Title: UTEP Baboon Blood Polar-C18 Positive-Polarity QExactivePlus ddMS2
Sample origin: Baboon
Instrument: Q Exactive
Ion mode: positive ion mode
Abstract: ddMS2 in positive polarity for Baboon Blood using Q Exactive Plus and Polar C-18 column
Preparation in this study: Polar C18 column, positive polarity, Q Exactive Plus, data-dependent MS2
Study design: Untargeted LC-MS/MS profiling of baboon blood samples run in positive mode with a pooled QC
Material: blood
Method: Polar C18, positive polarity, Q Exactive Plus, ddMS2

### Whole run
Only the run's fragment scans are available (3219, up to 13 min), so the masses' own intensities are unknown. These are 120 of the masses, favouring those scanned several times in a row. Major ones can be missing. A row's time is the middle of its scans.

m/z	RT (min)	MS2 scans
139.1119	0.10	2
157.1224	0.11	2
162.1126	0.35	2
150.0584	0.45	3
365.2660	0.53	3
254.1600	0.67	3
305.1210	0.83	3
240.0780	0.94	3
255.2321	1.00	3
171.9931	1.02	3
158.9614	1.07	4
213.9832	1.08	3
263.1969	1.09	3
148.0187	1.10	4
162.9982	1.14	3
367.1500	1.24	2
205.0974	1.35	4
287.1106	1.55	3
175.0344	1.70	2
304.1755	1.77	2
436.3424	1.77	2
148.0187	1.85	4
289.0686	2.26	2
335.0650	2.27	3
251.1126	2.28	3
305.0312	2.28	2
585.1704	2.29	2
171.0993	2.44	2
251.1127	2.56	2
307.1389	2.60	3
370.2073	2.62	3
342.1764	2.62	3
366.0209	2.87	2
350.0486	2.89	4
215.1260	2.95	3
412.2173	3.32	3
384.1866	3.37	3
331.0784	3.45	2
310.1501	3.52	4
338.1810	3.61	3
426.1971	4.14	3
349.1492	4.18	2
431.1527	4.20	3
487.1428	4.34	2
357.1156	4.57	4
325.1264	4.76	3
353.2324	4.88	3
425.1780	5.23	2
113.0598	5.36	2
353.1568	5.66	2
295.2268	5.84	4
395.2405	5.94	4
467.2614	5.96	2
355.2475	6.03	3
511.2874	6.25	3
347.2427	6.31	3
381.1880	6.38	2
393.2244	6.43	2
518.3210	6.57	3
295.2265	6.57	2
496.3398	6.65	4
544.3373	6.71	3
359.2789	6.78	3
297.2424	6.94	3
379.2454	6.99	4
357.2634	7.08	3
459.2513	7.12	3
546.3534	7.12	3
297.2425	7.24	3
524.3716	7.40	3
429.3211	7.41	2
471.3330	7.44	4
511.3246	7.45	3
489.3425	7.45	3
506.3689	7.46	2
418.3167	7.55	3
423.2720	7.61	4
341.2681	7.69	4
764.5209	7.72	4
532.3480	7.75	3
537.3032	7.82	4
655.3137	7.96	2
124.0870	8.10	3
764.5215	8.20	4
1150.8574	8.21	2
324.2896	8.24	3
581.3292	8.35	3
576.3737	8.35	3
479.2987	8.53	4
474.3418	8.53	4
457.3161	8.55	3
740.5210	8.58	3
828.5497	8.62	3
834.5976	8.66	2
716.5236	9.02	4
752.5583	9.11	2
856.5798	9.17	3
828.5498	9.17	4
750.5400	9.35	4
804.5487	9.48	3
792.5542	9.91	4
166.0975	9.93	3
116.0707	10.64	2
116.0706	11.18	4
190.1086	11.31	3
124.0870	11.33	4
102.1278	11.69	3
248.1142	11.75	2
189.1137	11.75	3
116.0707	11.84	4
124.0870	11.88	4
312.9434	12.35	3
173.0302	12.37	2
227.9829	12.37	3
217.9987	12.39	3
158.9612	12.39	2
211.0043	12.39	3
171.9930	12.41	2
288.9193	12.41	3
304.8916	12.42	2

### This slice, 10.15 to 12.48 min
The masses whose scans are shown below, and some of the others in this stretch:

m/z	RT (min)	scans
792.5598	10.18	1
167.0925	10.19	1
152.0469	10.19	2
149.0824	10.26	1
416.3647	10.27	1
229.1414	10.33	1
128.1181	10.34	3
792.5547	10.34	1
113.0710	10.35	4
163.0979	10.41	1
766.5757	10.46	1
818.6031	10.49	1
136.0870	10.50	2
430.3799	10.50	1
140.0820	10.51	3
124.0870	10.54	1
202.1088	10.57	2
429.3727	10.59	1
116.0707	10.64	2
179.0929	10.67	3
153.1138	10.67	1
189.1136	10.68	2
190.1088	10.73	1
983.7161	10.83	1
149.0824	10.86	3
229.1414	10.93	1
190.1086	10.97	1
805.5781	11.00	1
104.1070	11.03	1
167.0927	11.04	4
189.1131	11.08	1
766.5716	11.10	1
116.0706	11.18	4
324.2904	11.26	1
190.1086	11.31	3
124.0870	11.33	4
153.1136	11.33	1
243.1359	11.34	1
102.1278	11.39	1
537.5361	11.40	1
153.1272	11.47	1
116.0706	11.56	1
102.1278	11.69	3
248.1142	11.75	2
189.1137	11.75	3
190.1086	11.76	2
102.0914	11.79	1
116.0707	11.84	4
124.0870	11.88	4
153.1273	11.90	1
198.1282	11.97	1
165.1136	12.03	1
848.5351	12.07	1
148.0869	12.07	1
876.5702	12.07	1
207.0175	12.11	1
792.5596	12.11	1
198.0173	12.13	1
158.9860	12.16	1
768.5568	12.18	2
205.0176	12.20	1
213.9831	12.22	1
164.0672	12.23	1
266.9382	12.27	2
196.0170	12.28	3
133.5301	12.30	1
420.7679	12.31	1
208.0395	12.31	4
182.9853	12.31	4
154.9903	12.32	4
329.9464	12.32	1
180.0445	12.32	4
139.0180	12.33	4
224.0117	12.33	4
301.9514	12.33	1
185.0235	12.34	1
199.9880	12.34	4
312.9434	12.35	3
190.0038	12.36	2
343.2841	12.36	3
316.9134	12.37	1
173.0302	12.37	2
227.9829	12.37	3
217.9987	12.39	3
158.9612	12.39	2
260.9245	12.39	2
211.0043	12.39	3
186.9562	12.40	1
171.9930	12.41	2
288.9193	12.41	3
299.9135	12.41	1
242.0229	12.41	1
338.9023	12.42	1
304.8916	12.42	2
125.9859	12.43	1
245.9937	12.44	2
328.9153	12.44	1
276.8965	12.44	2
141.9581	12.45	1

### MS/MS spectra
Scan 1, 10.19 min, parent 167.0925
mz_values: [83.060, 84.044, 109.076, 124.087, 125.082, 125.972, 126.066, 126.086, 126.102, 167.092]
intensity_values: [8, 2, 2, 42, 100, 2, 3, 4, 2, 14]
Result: Likely formula C7H10N4O ([M+H]+, ion C7H11N4O+). Confidence 0.95.
Assigned peaks:
m/z 83.060 C4H7N2+ loss of C3H4N2O
m/z 124.087 C6H10N3+ loss of HNCO
m/z 125.082 C5H9N4+ loss of C2H2O
m/z 167.092 C7H11N4O+ (precursor)
Possible structures for C7H10N4O [M+H]+ (probability):
CC(=O)Nc1nc(C)nc(C)n1 (in silico) (6%)
CC(=O)Nc1nnc(C)c(C)n1 (in silico) (5%)
N-[6-(methylamino)pyrimidin-4-yl]acetamide, CNc1cc(NC(C)=O)ncn1 (4%)
none of these (85%)

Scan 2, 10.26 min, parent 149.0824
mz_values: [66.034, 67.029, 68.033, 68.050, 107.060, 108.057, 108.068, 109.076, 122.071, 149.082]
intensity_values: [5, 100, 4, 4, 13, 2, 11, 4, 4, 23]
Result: Ion formula C7H9N4+; adduct and structure open. Confidence 1.00.
Assigned peaks:
m/z 66.034 C4H4N+ loss of C3H5N3
m/z 67.029 C3H3N2+ loss of C4H6N2
m/z 107.060 C6H7N2+ loss of CH2N2
m/z 108.068 C6H8N2+•
m/z 149.082 C7H9N4+ (precursor)

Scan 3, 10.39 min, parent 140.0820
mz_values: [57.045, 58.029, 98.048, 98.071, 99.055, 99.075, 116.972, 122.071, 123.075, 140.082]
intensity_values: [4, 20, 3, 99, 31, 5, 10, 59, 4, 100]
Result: Ion formula C6H10N3O+; adduct and structure open. Confidence 0.99.
Assigned peaks:
m/z 57.045 C2H5N2+ loss of C4H5NO
m/z 58.029 C2H4NO+ loss of C4H6N2
m/z 98.071 C4H8N3+ loss of C2H2O
m/z 99.055 C4H7N2O+ loss of C2H3N
m/z 122.071 C6H8N3+ loss of H2O
m/z 140.082 C6H10N3O+ (precursor)

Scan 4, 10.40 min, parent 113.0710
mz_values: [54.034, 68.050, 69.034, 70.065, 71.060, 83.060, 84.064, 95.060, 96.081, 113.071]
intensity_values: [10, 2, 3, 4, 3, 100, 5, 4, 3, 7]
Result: Ion formula C5H9N2O+; adduct and structure open. Confidence 1.00.
Assigned peaks:
m/z 54.034 C3H4N+ loss of C2H5NO
m/z 70.065 C4H8N+ loss of HNCO
m/z 83.060 C4H7N2+ loss of CH2O
m/z 95.060 C5H7N2+ loss of H2O
m/z 113.071 C5H9N2O+ (precursor)
Possible structures for C5H8N2O [M+H]+ (probability):
2H-pyrimidin-1-ylmethanol, OCN1C=CC=NC1 (24%)
N#CCCN1COC1 (in silico) (3%)
none of these (73%)

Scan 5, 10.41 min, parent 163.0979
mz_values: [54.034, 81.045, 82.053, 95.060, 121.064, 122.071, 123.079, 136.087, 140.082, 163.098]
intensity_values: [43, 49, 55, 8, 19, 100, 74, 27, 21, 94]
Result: Ion formula C8H11N4+; adduct and structure open. Confidence 1.00.
Assigned peaks:
m/z 54.034 C3H4N+ loss of C5H7N3
m/z 81.045 C4H5N2+ loss of C4H6N2
m/z 95.060 C5H7N2+ loss of C3H4N2
m/z 121.064 C6H7N3+•
m/z 122.071 C6H8N3+ loss of C2H3N
m/z 123.079 C6H9N3+•
m/z 136.087 C7H10N3+ loss of HCN
m/z 163.098 C8H11N4+ (precursor)

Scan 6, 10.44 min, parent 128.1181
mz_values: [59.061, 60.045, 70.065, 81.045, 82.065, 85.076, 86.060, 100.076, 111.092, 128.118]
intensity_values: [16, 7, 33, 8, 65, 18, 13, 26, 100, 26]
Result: Ion formula C6H14N3+; adduct and structure open. Confidence 1.00.
Assigned peaks:
m/z 59.061 C2H7N2+ loss of C4H7N
m/z 70.065 C4H8N+ loss of C2H6N2
m/z 82.065 C5H8N+ loss of CH6N2
m/z 85.076 C4H9N2+ loss of C2H5N
m/z 111.092 C6H11N2+ loss of NH3
m/z 128.118 C6H14N3+ (precursor)

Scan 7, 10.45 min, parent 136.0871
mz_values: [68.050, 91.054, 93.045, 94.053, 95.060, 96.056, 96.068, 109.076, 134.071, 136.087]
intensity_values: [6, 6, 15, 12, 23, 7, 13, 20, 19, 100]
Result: Ion formula C7H10N3+; adduct and structure open. Confidence 1.00.
Assigned peaks:
m/z 68.050 C4H6N+ loss of C3H4N2
m/z 93.045 C5H5N2+ loss of C2H5N
m/z 94.053 C5H6N2+•
m/z 95.060 C5H7N2+ loss of C2H3N
m/z 96.056 C4H6N3+ loss of C3H4
m/z 109.076 C6H9N2+ loss of HCN
m/z 136.087 C7H10N3+ (precursor)

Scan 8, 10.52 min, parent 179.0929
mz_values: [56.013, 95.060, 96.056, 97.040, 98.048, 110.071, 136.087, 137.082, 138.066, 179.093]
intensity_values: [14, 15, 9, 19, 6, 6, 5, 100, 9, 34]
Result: Ion formula C8H11N4O+; adduct and structure open. Confidence 0.97.
Assigned peaks:
m/z 56.013 C2H2NO+ loss of C6H9N3
m/z 95.060 C5H7N2+ loss of C3H4N2O
m/z 96.056 C4H6N3+ loss of C4H5NO
m/z 97.040 C4H5N2O+ loss of C4H6N2
m/z 110.071 C5H8N3+ loss of C3H3NO
m/z 136.087 C7H10N3+ loss of HNCO
m/z 137.082 C6H9N4+ loss of C2H2O
m/z 138.066 C6H8N3O+ loss of C2H3N
m/z 179.093 C8H11N4O+ (precursor)

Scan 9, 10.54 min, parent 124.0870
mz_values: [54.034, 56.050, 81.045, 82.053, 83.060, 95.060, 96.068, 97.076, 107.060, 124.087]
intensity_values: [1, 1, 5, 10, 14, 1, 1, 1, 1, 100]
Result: Ion formula C6H10N3+; adduct and structure open. Confidence 1.00.
Assigned peaks:
m/z 54.034 C3H4N+ loss of C3H6N2
m/z 81.045 C4H5N2+ loss of C2H5N
m/z 83.060 C4H7N2+ loss of C2H3N
m/z 95.060 C5H7N2+ loss of CH3N
m/z 97.076 C5H9N2+ loss of HCN
m/z 107.060 C6H7N2+ loss of NH3
m/z 124.087 C6H10N3+ (precursor)

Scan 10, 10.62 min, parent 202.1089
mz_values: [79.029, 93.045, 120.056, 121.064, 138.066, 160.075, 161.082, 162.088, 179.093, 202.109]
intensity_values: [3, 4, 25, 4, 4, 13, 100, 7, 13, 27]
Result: Ion formula C10H12N5+; adduct and structure open. Confidence 0.99.
Assigned peaks:
m/z 120.056 C6H6N3+ loss of C4H6N2
m/z 160.075 C8H8N4+•
m/z 161.082 C8H9N4+ loss of C2H3N
m/z 202.109 C10H12N5+ (precursor)

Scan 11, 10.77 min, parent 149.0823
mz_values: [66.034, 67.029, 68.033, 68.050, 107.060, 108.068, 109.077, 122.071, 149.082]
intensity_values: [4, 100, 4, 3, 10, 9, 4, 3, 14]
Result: Ion formula C7H9N4+; adduct and structure open. Confidence 1.00.
Assigned peaks:
m/z 66.034 C4H4N+ loss of C3H5N3
m/z 67.029 C3H3N2+ loss of C4H6N2
m/z 107.060 C6H7N2+ loss of CH2N2
m/z 149.082 C7H9N4+ (precursor)

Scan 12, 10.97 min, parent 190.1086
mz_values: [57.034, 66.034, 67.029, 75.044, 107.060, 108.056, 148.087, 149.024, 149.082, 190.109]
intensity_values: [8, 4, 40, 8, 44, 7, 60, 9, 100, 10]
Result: Ion formula C9H12N5+; adduct and structure open. Confidence 0.99.
Assigned peaks:
m/z 66.034 C4H4N+ loss of C5H8N4
m/z 67.029 C3H3N2+ loss of C6H9N3
m/z 107.060 C6H7N2+ loss of C3H5N3
m/z 108.056 C5H6N3+ loss of C4H6N2
m/z 148.087 C8H10N3+ loss of CH2N2
m/z 149.082 C7H9N4+ loss of C2H3N
m/z 190.109 C9H12N5+ (precursor)

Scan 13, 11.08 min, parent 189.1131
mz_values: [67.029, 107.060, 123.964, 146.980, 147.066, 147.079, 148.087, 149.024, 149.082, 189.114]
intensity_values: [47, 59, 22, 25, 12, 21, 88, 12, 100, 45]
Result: Ion formula C10H13N4+; adduct and structure open. Confidence 0.97.
Assigned peaks:
m/z 67.029 C3H3N2+ loss of C7H10N2
m/z 107.060 C6H7N2+ loss of C4H6N2
m/z 147.066 C7H7N4+ loss of C3H6
m/z 147.079 C8H9N3+•
m/z 148.087 C8H10N3+ loss of C2H3N
m/z 149.082 C7H9N4+ loss of C3H4
m/z 189.114 C10H13N4+ (precursor)

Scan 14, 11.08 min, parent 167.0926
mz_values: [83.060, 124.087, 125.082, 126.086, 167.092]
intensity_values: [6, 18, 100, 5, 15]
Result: Likely formula C7H10N4O ([M+H]+, ion C7H11N4O+). Confidence 0.95.
Assigned peaks:
m/z 83.060 C4H7N2+ loss of C3H4N2O
m/z 124.087 C6H10N3+ loss of HNCO
m/z 125.082 C5H9N4+ loss of C2H2O
m/z 167.092 C7H11N4O+ (precursor)
Possible structures for C7H10N4O [M+H]+ (probability):
CC(=O)Nc1nc(C)nc(C)n1 (in silico) (6%)
CC(=O)Nc1nnc(C)c(C)n1 (in silico) (5%)
N-[6-(methylamino)pyrimidin-4-yl]acetamide, CNc1cc(NC(C)=O)ncn1 (4%)
none of these (85%)

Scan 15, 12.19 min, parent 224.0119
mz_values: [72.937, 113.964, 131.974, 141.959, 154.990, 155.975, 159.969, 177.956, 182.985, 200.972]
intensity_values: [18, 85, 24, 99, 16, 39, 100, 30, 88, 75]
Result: Reads as inorganic or metal-containing ion. Confidence 0.80.

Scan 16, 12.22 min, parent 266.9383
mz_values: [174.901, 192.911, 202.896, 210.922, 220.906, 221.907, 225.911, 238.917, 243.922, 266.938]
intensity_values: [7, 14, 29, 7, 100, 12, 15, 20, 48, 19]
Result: Reads as inorganic or metal-containing ion. Confidence 0.80.

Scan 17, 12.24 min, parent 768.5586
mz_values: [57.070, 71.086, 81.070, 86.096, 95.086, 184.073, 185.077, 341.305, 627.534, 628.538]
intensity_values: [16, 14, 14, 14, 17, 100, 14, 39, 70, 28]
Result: By mass alone: 95.086 C7H11+, 86.096 C5H12N+, 81.070 C6H9+, 71.086 C5H11+, 57.070 C4H9+. No formula scored well. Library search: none.

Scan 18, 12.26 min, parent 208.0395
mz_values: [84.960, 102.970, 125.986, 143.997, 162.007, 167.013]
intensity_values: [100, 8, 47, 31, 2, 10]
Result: Reads as calcium adduct ion (CaC7H10N3O2+). Confidence 0.60.

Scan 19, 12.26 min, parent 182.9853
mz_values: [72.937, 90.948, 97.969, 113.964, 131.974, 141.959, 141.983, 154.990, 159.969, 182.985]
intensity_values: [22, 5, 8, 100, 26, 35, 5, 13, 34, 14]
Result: Reads as inorganic or metal-containing ion. Confidence 0.80.

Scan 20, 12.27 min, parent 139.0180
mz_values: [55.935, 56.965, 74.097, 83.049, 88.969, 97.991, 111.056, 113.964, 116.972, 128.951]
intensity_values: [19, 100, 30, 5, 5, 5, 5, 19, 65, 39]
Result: Reads as inorganic or metal-containing ion. Confidence 0.80.

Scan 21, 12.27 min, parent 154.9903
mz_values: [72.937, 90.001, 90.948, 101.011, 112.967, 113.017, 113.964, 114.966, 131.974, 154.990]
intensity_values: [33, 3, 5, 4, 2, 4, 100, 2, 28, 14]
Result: Reads as inorganic or metal-containing ion. Confidence 0.80.

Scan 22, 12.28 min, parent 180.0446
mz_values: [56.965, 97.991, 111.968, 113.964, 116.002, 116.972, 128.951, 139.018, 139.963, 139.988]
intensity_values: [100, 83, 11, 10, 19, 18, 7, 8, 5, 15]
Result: Reads as calcium adduct ion (CaC6H10N3O+). Confidence 0.94.

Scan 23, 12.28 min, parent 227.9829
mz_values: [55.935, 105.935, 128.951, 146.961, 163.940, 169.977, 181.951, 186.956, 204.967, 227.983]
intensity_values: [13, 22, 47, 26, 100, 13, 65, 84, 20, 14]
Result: Reads as inorganic or metal-containing ion. Confidence 0.80.

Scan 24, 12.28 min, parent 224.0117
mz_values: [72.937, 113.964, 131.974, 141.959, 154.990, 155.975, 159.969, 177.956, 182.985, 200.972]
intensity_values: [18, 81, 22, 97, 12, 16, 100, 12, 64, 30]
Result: Reads as inorganic or metal-containing ion. Confidence 0.80.

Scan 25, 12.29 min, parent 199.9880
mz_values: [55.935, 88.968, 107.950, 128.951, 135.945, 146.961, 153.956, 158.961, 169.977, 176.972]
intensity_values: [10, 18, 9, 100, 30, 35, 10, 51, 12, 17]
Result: Reads as inorganic or metal-containing ion. Confidence 0.80.

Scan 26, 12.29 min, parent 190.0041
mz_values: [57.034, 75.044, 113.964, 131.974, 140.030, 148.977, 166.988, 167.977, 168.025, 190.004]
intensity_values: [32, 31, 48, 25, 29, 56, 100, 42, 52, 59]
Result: Reads as inorganic or metal-containing ion. Confidence 0.80.

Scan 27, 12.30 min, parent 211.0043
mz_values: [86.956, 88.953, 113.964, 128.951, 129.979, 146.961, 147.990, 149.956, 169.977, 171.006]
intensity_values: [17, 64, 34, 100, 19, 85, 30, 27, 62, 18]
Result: Reads as inorganic or metal-containing ion. Confidence 0.80.

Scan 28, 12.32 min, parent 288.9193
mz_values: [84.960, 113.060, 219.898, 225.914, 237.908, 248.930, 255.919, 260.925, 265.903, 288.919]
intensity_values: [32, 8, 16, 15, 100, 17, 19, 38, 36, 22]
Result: Reads as inorganic or metal-containing ion. Confidence 0.80.

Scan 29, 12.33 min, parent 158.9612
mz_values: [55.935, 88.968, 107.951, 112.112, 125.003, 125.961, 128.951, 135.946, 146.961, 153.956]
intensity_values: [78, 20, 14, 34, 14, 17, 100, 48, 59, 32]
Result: Reads as inorganic or metal-containing ion. Confidence 0.80.

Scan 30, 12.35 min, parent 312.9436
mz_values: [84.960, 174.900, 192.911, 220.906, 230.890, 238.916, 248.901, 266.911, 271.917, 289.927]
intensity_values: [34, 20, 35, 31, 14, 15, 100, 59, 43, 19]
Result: Reads as inorganic or metal-containing ion. Confidence 0.80.

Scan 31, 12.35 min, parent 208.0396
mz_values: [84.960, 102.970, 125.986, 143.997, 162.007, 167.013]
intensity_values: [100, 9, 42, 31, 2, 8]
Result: Reads as calcium adduct ion (CaC7H10N3O2+). Confidence 0.80.

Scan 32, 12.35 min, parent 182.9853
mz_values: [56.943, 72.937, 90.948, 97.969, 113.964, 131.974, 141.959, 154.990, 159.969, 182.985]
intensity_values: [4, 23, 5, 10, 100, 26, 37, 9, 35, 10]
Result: Reads as inorganic or metal-containing ion. Confidence 0.80.

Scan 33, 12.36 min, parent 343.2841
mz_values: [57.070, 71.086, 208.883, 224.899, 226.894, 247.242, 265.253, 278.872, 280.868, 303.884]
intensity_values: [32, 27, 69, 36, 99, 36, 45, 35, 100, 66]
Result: Ion formula probably C20H39O4+. Much of the strong signal is not assigned to this ion.

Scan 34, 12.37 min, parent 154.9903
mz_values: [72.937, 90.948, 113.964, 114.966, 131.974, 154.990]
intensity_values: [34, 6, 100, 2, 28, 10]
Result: Reads as inorganic or metal-containing ion. Confidence 0.80.

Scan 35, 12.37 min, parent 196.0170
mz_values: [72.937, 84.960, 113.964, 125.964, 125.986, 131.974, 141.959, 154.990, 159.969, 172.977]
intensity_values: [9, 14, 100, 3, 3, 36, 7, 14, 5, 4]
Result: Reads as inorganic or metal-containing ion. Confidence 0.80.

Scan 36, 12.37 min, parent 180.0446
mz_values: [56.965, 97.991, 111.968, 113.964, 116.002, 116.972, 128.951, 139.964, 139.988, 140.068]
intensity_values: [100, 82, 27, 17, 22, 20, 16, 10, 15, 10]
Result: Reads as calcium adduct ion (CaC6H10N3O+). Confidence 0.52.

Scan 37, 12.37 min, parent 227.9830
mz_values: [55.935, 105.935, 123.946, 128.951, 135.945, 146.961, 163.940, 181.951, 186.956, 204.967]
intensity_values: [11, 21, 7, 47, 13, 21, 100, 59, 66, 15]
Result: Reads as inorganic or metal-containing ion. Confidence 0.80.

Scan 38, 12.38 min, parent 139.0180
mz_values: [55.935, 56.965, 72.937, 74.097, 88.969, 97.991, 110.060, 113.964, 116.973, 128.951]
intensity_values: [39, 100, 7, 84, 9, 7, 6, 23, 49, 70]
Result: Reads as inorganic or metal-containing ion. Confidence 0.80.

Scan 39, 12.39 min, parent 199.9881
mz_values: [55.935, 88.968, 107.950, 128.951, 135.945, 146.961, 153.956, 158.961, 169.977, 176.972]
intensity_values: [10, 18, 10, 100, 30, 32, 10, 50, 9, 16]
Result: Reads as inorganic or metal-containing ion. Confidence 0.80.

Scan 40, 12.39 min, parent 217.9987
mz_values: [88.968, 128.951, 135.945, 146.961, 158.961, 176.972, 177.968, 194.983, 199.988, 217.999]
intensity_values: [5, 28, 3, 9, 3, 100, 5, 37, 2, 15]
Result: Reads as inorganic or metal-containing ion. Confidence 0.80.

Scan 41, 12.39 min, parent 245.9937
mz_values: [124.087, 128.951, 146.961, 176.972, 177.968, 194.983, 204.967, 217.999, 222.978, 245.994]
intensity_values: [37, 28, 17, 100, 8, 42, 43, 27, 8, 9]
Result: Reads as inorganic or metal-containing ion. Confidence 0.80.

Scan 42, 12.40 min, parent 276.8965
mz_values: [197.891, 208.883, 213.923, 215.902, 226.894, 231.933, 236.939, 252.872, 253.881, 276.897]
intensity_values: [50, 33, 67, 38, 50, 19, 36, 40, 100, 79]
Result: Reads as inorganic or metal-containing ion. Confidence 0.80.

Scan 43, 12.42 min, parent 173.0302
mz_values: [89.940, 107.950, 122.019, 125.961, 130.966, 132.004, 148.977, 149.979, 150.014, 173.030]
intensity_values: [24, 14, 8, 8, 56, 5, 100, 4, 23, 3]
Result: Reads as inorganic or metal-containing ion. Confidence 0.80.

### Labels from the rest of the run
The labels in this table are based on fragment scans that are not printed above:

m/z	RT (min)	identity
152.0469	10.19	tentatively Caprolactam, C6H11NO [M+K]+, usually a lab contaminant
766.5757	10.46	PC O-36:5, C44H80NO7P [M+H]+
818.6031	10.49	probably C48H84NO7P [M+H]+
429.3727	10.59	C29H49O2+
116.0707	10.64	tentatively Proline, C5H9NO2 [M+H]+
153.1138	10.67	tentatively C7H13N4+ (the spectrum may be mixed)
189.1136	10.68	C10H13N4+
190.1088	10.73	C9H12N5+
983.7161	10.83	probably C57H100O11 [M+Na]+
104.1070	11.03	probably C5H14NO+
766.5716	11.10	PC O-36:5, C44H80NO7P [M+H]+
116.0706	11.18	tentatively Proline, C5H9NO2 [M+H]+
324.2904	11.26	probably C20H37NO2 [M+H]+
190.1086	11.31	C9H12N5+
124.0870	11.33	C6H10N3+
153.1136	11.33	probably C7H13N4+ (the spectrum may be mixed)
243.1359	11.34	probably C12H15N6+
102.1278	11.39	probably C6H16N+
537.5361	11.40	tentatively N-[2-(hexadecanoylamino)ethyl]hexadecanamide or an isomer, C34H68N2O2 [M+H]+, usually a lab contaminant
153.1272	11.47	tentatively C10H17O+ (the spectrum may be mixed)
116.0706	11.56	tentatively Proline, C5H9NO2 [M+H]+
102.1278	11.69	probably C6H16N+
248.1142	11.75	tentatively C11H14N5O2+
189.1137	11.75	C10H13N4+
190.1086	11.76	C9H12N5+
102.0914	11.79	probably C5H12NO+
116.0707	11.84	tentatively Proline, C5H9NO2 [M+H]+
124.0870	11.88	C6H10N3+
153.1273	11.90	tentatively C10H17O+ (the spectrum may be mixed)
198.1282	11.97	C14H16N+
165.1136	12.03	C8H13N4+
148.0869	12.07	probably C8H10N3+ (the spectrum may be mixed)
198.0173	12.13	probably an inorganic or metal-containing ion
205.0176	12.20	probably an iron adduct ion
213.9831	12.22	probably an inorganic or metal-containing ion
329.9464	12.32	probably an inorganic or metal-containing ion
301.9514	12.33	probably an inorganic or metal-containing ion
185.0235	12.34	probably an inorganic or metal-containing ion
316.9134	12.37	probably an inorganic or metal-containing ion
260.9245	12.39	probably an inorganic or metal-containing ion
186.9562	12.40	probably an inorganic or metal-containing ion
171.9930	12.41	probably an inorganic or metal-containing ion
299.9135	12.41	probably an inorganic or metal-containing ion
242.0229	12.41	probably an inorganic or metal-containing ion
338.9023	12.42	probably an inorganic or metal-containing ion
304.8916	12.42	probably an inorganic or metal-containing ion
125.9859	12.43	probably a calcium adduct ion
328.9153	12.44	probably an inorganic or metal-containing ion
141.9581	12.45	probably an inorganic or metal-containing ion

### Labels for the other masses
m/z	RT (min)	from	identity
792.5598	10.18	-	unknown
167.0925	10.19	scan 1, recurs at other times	probably C7H10N4O [M+H]+ (perhaps background, or a peak's tail)
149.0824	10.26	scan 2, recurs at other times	C7H9N4+ (perhaps background, or a peak's tail)
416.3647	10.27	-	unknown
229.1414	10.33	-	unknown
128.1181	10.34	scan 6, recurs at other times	C6H14N3+ (perhaps background, or a peak's tail)
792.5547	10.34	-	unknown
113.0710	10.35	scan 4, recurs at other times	C5H9N2O+ (perhaps background, or a peak's tail)
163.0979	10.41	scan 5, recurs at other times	C8H11N4+ (perhaps background, or a peak's tail)
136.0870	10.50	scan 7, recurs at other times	C7H10N3+ (perhaps background, or a peak's tail)
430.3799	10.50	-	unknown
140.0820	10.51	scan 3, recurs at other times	C6H10N3O+ (perhaps background, or a peak's tail)
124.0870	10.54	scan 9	C6H10N3+
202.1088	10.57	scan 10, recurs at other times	C10H12N5+ (perhaps background, or a peak's tail)
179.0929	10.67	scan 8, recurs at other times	C8H11N4O+ (perhaps background, or a peak's tail)
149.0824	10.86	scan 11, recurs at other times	C7H9N4+ (perhaps background, or a peak's tail)
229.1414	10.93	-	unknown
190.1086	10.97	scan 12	C9H12N5+
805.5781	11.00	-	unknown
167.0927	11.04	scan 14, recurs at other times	probably C7H10N4O [M+H]+ (perhaps background, or a peak's tail)
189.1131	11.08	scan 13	C10H13N4+
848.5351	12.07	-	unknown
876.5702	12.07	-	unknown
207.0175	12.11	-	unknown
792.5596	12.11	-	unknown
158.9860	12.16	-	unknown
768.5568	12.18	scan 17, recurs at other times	unknown (perhaps background, or a peak's tail)
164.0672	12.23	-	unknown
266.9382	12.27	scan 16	probably an inorganic or metal-containing ion
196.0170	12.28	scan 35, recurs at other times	probably an inorganic or metal-containing ion (perhaps background, or a peak's tail)
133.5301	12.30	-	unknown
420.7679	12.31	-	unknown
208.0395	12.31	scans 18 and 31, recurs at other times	probably a calcium adduct ion (perhaps background, or a peak's tail)
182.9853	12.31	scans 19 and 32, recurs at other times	probably an inorganic or metal-containing ion (perhaps background, or a peak's tail)
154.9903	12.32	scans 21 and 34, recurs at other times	probably an inorganic or metal-containing ion (perhaps background, or a peak's tail)
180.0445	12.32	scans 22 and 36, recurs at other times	probably a calcium adduct ion (perhaps background, or a peak's tail)
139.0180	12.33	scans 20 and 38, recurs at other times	probably an inorganic or metal-containing ion (perhaps background, or a peak's tail)
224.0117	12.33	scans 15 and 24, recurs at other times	probably an inorganic or metal-containing ion (perhaps background, or a peak's tail)
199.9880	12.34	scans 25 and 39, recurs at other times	probably an inorganic or metal-containing ion (perhaps background, or a peak's tail)
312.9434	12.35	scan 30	probably an inorganic or metal-containing ion
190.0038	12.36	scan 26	probably an inorganic or metal-containing ion
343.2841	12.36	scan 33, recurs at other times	tentatively C20H39O4+ (the spectrum may be mixed) (perhaps background, or a peak's tail)
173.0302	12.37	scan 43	probably an inorganic or metal-containing ion
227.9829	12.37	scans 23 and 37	probably an inorganic or metal-containing ion
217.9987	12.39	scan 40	probably an inorganic or metal-containing ion
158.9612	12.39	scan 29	probably an inorganic or metal-containing ion
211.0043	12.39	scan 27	probably an inorganic or metal-containing ion
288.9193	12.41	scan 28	probably an inorganic or metal-containing ion
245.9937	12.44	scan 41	probably an inorganic or metal-containing ion
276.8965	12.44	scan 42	probably an inorganic or metal-containing ion